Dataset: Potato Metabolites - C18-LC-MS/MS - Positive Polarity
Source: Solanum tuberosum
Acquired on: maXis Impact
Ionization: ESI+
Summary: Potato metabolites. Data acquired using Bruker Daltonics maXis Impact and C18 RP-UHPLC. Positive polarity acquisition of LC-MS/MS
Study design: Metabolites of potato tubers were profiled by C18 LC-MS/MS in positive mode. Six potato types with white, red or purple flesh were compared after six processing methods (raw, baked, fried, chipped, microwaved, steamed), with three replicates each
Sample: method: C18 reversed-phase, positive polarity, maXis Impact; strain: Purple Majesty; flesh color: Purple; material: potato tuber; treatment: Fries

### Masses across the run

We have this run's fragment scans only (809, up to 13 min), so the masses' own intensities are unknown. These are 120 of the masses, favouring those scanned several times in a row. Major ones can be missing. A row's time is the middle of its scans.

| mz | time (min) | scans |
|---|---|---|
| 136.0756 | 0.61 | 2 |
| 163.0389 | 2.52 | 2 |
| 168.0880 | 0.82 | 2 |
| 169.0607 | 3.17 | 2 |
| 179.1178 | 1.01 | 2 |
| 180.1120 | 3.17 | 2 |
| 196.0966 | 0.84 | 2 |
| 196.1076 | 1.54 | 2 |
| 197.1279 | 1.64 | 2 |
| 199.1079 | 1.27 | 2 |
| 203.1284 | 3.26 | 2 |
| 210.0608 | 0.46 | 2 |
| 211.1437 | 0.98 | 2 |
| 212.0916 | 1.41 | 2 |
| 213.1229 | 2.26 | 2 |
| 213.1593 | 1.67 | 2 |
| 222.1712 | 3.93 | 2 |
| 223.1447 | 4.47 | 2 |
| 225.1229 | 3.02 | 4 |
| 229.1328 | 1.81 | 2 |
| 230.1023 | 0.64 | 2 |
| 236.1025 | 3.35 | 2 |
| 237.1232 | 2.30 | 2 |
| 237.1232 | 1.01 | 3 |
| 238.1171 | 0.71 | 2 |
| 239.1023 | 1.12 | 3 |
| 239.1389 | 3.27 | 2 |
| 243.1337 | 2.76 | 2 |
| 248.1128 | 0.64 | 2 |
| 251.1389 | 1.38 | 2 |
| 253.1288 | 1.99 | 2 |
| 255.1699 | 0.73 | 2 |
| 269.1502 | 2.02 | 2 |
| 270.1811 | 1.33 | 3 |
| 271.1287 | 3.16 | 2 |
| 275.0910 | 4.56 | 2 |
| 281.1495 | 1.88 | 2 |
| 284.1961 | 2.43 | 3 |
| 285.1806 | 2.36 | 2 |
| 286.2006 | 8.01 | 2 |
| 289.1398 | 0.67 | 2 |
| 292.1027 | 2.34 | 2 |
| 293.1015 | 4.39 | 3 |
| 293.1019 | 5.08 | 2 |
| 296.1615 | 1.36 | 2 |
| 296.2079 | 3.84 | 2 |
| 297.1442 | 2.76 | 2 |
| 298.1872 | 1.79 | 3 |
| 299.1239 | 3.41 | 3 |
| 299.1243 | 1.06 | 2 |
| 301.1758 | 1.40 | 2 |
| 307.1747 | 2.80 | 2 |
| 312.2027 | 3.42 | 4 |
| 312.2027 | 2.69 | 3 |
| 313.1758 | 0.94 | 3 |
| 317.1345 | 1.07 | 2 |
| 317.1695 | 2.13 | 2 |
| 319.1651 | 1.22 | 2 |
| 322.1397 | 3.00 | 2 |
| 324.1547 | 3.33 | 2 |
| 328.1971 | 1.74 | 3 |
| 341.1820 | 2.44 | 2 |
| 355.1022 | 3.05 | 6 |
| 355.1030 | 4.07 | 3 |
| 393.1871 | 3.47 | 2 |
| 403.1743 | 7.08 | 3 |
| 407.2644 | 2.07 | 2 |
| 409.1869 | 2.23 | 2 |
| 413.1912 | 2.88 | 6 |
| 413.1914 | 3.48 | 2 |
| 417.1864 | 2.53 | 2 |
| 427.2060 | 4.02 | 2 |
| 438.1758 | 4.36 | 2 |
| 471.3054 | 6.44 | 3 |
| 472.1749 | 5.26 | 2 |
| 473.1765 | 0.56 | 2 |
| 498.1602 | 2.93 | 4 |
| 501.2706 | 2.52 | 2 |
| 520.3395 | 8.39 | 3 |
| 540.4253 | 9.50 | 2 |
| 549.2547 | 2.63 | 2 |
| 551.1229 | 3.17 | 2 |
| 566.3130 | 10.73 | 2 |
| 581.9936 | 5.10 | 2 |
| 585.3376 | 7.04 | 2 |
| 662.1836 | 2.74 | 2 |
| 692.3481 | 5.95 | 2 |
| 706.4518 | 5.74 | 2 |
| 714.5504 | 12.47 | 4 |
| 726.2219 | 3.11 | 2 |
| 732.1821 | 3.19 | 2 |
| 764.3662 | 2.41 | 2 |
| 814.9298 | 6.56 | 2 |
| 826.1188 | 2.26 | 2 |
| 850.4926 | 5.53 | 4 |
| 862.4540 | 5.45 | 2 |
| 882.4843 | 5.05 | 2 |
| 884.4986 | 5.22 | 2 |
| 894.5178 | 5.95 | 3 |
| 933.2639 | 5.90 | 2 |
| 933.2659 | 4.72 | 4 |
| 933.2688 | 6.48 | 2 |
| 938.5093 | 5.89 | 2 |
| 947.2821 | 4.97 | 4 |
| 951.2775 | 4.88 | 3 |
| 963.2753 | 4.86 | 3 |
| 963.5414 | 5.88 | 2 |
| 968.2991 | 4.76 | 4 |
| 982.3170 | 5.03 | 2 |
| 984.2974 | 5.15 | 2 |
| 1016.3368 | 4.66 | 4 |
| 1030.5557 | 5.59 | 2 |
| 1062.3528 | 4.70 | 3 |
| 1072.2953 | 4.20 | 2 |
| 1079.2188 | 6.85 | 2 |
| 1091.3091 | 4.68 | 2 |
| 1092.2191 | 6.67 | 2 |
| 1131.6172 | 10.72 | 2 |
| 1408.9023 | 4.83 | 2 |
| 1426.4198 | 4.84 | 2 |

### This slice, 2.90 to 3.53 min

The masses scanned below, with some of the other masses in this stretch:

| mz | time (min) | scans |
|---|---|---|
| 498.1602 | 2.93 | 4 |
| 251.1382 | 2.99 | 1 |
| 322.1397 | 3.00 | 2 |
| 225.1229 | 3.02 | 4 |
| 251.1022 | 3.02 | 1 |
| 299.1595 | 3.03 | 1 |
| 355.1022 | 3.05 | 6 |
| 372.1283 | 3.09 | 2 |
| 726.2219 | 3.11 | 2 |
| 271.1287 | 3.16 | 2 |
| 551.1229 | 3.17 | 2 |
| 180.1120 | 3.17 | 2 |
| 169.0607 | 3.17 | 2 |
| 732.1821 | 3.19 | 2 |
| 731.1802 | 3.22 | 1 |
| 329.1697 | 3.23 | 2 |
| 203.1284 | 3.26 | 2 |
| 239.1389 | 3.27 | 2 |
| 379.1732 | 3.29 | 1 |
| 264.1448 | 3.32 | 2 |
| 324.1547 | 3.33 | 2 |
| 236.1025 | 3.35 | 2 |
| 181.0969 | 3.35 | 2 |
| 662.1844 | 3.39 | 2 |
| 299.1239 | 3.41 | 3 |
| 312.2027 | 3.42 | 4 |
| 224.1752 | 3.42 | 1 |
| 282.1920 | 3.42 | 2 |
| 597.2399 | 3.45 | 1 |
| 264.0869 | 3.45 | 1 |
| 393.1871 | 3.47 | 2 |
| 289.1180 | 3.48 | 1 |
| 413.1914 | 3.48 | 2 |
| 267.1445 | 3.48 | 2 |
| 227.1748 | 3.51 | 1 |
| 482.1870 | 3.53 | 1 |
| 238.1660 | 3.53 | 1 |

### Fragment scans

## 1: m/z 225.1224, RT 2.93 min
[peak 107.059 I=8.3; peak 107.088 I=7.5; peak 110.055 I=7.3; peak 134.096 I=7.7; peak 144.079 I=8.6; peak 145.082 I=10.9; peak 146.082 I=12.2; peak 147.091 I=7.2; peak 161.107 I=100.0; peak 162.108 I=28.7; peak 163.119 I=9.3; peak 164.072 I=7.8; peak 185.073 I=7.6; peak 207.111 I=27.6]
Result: C11H17N2O3+; most likely C11H16N2O3 as [M+H]+. No structure assigned. This scan alone may not settle the call.
Chance of each structure for C11H16N2O3 [M+H]+:
- Nifenalol, CC(C)NCC(O)c1ccc([N+](=O)[O-])cc1 23%
- not listed 77%

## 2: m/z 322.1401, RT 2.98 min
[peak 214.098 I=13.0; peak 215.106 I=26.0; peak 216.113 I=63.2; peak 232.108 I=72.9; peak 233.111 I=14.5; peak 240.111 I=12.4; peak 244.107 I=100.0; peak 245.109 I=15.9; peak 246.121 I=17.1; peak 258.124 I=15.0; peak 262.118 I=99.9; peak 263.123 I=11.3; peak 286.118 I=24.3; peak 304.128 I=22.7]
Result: C15H20N3O5+; most likely C15H19N3O5 as [M+H]+. No structure assigned.

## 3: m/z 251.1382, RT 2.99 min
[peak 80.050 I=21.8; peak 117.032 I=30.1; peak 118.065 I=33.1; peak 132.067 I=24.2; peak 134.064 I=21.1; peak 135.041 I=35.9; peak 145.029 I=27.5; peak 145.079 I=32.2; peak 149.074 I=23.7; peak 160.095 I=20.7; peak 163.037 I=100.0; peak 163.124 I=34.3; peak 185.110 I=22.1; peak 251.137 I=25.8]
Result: Ion formula probably C13H19N2O3+. This scan alone may not settle the call. Some main peaks are unassigned, so the spectrum may be mixed.

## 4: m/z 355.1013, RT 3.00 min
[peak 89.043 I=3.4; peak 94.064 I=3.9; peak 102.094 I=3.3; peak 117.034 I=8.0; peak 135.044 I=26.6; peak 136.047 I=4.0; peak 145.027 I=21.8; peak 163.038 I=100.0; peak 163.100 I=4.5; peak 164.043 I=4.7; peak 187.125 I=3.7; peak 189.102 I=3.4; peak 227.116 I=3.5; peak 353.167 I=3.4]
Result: C16H19O9+; most likely C16H18O9 as [M+H]+. No structure assigned. Class: Cinnamic acids and derivatives.
Chance of each structure for C16H18O9 [M+H]+:
- Chlorogenic Acid, O=C(C=Cc1ccc(O)c(O)c1)OC1CC(O)(C(=O)O)CC(O)C1O 25%
- O=COC1(O)CC(O)C(O)C(OC(=O)C=Cc2ccc(O)c(O)c2)C1 10%
- O=C(C=Cc1ccc(O)c(O)c1)OC1CC(O)CC(O)(C(=O)O)C1O 7%
- Cryptochlorogenic acid, O=C(C=Cc1ccc(O)c(O)c1)OC1C(O)CC(O)(C(=O)O)CC1O 6%
- not listed 52%

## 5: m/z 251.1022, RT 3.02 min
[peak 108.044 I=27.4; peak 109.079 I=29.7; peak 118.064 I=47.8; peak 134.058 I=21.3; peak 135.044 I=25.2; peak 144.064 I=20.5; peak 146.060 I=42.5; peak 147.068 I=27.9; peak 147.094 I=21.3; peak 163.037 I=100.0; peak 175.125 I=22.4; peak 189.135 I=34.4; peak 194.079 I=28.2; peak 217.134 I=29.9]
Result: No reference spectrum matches. No formula scored well. Low-mass fragments fit 108.044 C6H6NO+.

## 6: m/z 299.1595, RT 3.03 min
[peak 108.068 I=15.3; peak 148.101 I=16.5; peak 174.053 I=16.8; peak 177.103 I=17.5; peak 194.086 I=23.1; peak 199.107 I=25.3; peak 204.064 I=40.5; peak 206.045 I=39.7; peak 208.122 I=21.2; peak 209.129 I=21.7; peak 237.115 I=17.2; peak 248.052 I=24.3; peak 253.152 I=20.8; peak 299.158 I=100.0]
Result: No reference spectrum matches. Ranked ion formulas (unconfirmed): C14H23N2O5+, score 0.26.

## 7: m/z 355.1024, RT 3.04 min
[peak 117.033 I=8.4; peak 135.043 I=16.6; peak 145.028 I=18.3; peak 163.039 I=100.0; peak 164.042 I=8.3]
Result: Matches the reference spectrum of Chlorogenic Acid. Formula C16H18O9, ion [M+H]+, structure O(C(=O)C=Cc1ccc(O)c(O)c1)C1CC(O)(C(=O)O)CC(O)C1O. The spectrum does not separate it from Cryptochlorogenic acid (O=C(C=Cc1ccc(O)c(O)c1)OC1C(O)CC(O)(C(=O)O)CC1O).

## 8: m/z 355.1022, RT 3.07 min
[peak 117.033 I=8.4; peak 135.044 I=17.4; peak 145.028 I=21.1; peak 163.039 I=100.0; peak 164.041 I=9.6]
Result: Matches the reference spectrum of Chlorogenic Acid. Formula C16H18O9, ion [M+H]+, structure O=C(C=Cc1ccc(O)c(O)c1)OC1CC(O)(C(=O)O)CC(O)C1O. Could also be Cryptochlorogenic acid (O=C(C=Cc1ccc(O)c(O)c1)OC1C(O)CC(O)(C(=O)O)CC1O).

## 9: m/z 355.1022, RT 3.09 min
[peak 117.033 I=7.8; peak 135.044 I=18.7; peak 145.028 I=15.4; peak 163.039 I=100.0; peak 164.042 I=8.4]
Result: [M+H]+, C16H18O9, O=C(C=Cc1ccc(O)c(O)c1)OC1CC(O)(C(=O)O)CC(O)C1O, Chlorogenic Acid [level 2] Could also be Cryptochlorogenic acid (O=C(C=Cc1ccc(O)c(O)c1)OC1C(O)CC(O)(C(=O)O)CC1O).

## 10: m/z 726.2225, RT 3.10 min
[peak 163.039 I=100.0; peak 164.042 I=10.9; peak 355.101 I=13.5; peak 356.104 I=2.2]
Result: Elutes with scan 7, and together they fit one molecule, C16H18O9, as [M+H]+ there and [2M+NH4]+ here. The ion is then C32H40NO18+.

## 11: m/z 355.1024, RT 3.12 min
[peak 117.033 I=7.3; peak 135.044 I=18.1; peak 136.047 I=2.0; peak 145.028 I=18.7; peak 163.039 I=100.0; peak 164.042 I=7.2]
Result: C16H18O9, seen as [M+H]+. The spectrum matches Chlorogenic Acid, O=C(C=Cc1ccc(O)c(O)c1)OC1CC(O)(C(=O)O)CC(O)C1O (MSI level 2). The isomer Cryptochlorogenic acid (O=C(C=Cc1ccc(O)c(O)c1)OC1C(O)CC(O)(C(=O)O)CC1O) fits about as well.

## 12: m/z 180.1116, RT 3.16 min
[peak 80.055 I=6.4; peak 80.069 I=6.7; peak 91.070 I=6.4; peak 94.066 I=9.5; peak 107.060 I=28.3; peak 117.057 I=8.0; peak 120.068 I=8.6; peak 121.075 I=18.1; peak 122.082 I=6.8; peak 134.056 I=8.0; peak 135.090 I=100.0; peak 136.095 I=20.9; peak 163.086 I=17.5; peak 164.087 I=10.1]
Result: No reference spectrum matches. No formula scored well. Neutral losses: CH3NO to 135.090. Low-mass fragments fit 107.060 C6H7N2+.

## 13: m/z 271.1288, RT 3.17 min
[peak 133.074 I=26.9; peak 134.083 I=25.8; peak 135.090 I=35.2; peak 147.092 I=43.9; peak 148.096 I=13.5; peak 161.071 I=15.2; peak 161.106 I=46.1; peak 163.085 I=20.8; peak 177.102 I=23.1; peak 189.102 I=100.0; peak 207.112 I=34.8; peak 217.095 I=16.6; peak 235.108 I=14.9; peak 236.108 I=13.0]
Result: C12H19N2O5+; most likely C12H18N2O5 as [M+H]+. No structure assigned.

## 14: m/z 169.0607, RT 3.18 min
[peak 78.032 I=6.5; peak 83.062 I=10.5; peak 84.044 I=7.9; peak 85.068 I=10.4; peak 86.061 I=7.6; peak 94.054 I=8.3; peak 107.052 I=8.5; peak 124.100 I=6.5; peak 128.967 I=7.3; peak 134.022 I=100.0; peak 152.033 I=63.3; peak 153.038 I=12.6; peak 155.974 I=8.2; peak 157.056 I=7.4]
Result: Ion formula probably C7H9N2O3+. This spectrum alone may not be enough to confirm it.

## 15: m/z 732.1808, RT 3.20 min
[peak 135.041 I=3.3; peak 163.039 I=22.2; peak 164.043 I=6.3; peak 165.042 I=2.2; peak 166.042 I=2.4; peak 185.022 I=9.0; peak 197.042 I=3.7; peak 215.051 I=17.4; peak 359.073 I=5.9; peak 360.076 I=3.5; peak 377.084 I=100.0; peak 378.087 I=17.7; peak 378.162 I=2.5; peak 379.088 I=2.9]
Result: Ion formula probably C32H36NaO18+. What was isolated is the M+1 isotope of that ion.

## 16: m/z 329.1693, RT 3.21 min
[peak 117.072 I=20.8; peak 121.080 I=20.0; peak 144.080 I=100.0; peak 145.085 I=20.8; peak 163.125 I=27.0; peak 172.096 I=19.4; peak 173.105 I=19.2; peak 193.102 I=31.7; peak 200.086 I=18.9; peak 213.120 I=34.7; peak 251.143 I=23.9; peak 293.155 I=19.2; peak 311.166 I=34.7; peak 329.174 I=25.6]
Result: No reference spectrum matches. No formula scored well. Low-mass fragments fit 172.096 C8H14NO3+, 144.080 C10H10N+.

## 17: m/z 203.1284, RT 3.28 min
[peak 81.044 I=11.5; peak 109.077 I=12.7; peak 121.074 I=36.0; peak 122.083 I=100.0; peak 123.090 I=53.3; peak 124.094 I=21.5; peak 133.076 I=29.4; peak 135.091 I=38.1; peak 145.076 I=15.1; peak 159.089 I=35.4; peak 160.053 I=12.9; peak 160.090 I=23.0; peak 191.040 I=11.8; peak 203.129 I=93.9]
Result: Ion formula probably C11H15N4+.

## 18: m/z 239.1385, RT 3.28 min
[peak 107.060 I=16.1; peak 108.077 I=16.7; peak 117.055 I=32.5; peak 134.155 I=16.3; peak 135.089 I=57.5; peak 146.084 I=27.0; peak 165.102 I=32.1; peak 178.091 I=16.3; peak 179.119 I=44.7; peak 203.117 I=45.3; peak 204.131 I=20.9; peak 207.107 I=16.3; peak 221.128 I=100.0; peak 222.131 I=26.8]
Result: Ion formula probably C12H19N2O3+.
Chance of each structure for C12H18N2O3 [M+H]+:
- N-[3-[bis(2-hydroxyethyl)amino]phenyl]acetamide, CC(=O)Nc1cccc(N(CCO)CCO)c1 20%
- CC(CC(=O)O)c1nc(CO)c2n1CCCC2 5%
- O=C(O)CCCc1nc(CO)c2n1CCCC2 4%
- not listed 71%

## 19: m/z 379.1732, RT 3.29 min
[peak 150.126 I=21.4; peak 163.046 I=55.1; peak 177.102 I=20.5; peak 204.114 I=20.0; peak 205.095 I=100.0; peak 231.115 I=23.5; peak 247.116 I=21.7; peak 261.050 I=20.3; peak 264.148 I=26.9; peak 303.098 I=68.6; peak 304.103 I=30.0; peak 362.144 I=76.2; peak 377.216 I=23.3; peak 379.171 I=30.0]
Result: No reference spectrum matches. No formula scored well.

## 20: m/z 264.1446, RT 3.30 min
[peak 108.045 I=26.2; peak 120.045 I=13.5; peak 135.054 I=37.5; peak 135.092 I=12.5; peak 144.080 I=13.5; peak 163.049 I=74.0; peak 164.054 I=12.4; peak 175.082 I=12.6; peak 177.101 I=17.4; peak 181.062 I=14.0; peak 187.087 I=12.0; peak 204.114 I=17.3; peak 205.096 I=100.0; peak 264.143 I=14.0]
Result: Ion formula probably C12H18N5O2+.

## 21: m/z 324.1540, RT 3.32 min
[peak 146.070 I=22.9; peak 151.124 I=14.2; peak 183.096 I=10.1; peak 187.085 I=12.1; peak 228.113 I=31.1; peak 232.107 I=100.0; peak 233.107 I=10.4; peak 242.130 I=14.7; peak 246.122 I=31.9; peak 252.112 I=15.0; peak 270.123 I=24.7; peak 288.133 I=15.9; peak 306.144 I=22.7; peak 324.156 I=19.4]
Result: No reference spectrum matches. Ranked ion formulas (unconfirmed): C15H22N3O5+, score 0.58. If right, neutral C15H21N3O5, [M+H]+. Neutral losses: H2O to 306.144, 2 H2O to 288.133. Low-mass fragments fit 146.070 C8H8N3+.

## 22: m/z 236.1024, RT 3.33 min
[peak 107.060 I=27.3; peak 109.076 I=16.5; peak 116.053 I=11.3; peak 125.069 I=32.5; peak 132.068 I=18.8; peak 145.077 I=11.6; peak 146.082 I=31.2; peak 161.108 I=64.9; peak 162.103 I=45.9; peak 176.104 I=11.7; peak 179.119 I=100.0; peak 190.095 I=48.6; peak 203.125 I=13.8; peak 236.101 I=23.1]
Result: Ion formula probably C11H14N3O3+. This spectrum alone may not be enough to confirm it.

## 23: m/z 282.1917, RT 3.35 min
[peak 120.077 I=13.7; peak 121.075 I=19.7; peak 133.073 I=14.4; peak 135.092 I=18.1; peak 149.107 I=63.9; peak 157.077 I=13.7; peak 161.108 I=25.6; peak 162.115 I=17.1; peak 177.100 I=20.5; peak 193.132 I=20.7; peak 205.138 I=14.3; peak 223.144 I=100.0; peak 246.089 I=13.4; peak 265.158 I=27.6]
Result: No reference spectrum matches. No formula scored well. Low-mass fragments fit 149.107 C9H13N2+.

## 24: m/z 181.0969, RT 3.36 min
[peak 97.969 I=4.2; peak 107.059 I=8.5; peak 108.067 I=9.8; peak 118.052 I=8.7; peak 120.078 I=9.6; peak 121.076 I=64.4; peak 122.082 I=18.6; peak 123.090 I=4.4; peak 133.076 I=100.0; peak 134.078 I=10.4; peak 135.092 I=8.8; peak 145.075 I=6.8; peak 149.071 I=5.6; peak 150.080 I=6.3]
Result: Composition C9H13N2O2+; not identified further.

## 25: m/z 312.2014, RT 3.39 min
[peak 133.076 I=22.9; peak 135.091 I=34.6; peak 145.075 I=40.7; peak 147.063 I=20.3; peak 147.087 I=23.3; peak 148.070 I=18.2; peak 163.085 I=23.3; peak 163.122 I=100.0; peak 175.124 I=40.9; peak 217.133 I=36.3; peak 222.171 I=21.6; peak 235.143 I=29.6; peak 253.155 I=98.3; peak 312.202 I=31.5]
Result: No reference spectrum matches. No formula scored well. Low-mass fragments fit 135.091 C8H11N2+, 133.076 C8H9N2+.

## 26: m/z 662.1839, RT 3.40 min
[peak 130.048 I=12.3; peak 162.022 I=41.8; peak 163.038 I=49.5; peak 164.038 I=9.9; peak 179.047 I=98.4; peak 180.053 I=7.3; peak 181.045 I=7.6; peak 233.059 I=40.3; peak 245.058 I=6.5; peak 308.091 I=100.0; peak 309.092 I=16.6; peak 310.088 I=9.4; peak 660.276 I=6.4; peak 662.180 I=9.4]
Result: C26H36N3O15S+; most likely C26H35N3O15S as [M+H]+. No structure assigned. Class: Carboxylic acids and derivatives.

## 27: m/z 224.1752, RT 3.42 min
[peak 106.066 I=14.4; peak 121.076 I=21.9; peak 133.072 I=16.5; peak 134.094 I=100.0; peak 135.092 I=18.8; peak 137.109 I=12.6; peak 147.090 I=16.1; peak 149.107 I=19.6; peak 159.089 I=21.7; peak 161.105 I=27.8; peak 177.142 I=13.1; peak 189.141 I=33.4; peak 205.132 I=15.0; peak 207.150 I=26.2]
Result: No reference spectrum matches. No formula scored well. Low-mass fragments fit 149.107 C9H13N2+, 135.092 C8H11N2+, 121.076 C7H9N2+.

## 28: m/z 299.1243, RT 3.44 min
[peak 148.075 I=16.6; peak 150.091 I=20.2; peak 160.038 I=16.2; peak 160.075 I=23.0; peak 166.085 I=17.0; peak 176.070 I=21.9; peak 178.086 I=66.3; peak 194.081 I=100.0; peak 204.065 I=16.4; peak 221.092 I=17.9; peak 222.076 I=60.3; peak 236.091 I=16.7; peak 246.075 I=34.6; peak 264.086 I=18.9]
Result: Ion formula probably C13H19N2O6+.

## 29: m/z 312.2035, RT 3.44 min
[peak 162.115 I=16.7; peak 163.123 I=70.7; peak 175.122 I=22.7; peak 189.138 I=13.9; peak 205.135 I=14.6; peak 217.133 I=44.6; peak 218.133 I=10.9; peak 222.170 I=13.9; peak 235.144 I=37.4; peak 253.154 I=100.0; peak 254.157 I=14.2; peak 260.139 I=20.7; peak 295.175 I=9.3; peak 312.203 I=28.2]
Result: Ion formula probably C14H26N5O3+.

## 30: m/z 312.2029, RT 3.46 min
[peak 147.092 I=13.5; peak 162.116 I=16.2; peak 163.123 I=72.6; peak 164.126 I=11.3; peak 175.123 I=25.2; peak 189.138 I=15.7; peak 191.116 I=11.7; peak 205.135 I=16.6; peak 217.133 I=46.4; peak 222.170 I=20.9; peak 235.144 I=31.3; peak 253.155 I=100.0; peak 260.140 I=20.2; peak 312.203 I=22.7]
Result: Ion formula probably C14H26N5O3+.

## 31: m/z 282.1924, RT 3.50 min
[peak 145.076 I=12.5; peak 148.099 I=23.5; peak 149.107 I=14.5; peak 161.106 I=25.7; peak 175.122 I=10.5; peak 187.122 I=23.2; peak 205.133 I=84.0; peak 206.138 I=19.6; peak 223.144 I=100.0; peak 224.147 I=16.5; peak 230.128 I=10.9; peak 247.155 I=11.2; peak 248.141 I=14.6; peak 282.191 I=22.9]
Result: Ion formula probably C13H24N5O2+.

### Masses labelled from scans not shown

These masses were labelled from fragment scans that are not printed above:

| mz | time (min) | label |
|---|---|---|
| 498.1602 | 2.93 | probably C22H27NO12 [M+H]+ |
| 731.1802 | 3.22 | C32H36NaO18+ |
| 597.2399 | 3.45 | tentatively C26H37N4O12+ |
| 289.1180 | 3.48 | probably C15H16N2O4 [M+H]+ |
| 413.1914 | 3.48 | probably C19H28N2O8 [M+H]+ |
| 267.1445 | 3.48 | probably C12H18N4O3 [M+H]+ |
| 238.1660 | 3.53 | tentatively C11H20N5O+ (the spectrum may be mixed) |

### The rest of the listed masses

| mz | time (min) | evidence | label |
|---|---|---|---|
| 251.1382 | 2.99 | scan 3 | tentatively C13H19N2O3+ (the spectrum may be mixed) |
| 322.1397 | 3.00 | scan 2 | probably C15H19N3O5 [M+H]+ |
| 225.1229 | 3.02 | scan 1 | probably C11H16N2O3 [M+H]+ |
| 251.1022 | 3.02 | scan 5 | unknown |
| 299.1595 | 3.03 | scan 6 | unknown |
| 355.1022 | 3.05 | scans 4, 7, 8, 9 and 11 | putatively Chlorogenic Acid or an isomer, C16H18O9 [M+H]+ |
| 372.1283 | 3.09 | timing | probably [M+NH4]+ of the molecule that gives 355.1022 (putatively Chlorogenic Acid or an isomer) |
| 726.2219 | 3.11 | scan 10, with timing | probably [2M+NH4]+ of the molecule that gives 355.1022 (putatively Chlorogenic Acid or an isomer) |
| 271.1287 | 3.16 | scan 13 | probably C12H18N2O5 [M+H]+ |
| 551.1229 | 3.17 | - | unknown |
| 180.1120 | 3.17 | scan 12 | unknown |
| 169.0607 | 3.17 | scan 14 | tentatively C7H9N2O3+ |
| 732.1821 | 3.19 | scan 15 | perhaps an isotope peak of C32H36NaO18+ |
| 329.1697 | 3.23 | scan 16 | unknown |
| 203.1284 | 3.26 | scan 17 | tentatively C11H15N4+ |
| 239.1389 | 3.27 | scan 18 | tentatively C12H19N2O3+ |
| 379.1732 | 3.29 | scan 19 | unknown |
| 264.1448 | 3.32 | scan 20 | tentatively C12H18N5O2+ |
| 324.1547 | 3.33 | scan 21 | unknown |
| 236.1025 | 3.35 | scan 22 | tentatively C11H14N3O3+ |
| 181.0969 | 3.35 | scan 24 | C9H13N2O2+ |
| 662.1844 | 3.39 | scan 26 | probably C26H35N3O15S [M+H]+ |
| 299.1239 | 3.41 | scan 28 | tentatively C13H19N2O6+ |
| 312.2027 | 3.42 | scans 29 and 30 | tentatively C14H26N5O3+ |
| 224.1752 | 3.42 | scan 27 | unknown |
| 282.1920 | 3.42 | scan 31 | tentatively C13H24N5O2+ |
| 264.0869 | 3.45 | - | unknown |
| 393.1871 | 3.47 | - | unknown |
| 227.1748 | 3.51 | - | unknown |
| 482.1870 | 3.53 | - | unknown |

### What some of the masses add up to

- At 3.05 min, 3 masses probably come from one molecule, putatively Chlorogenic Acid or an isomer (C16H18O9): 355.1022 [M+H]+, 372.1283 [M+NH4]+ and 726.2219 [2M+NH4]+.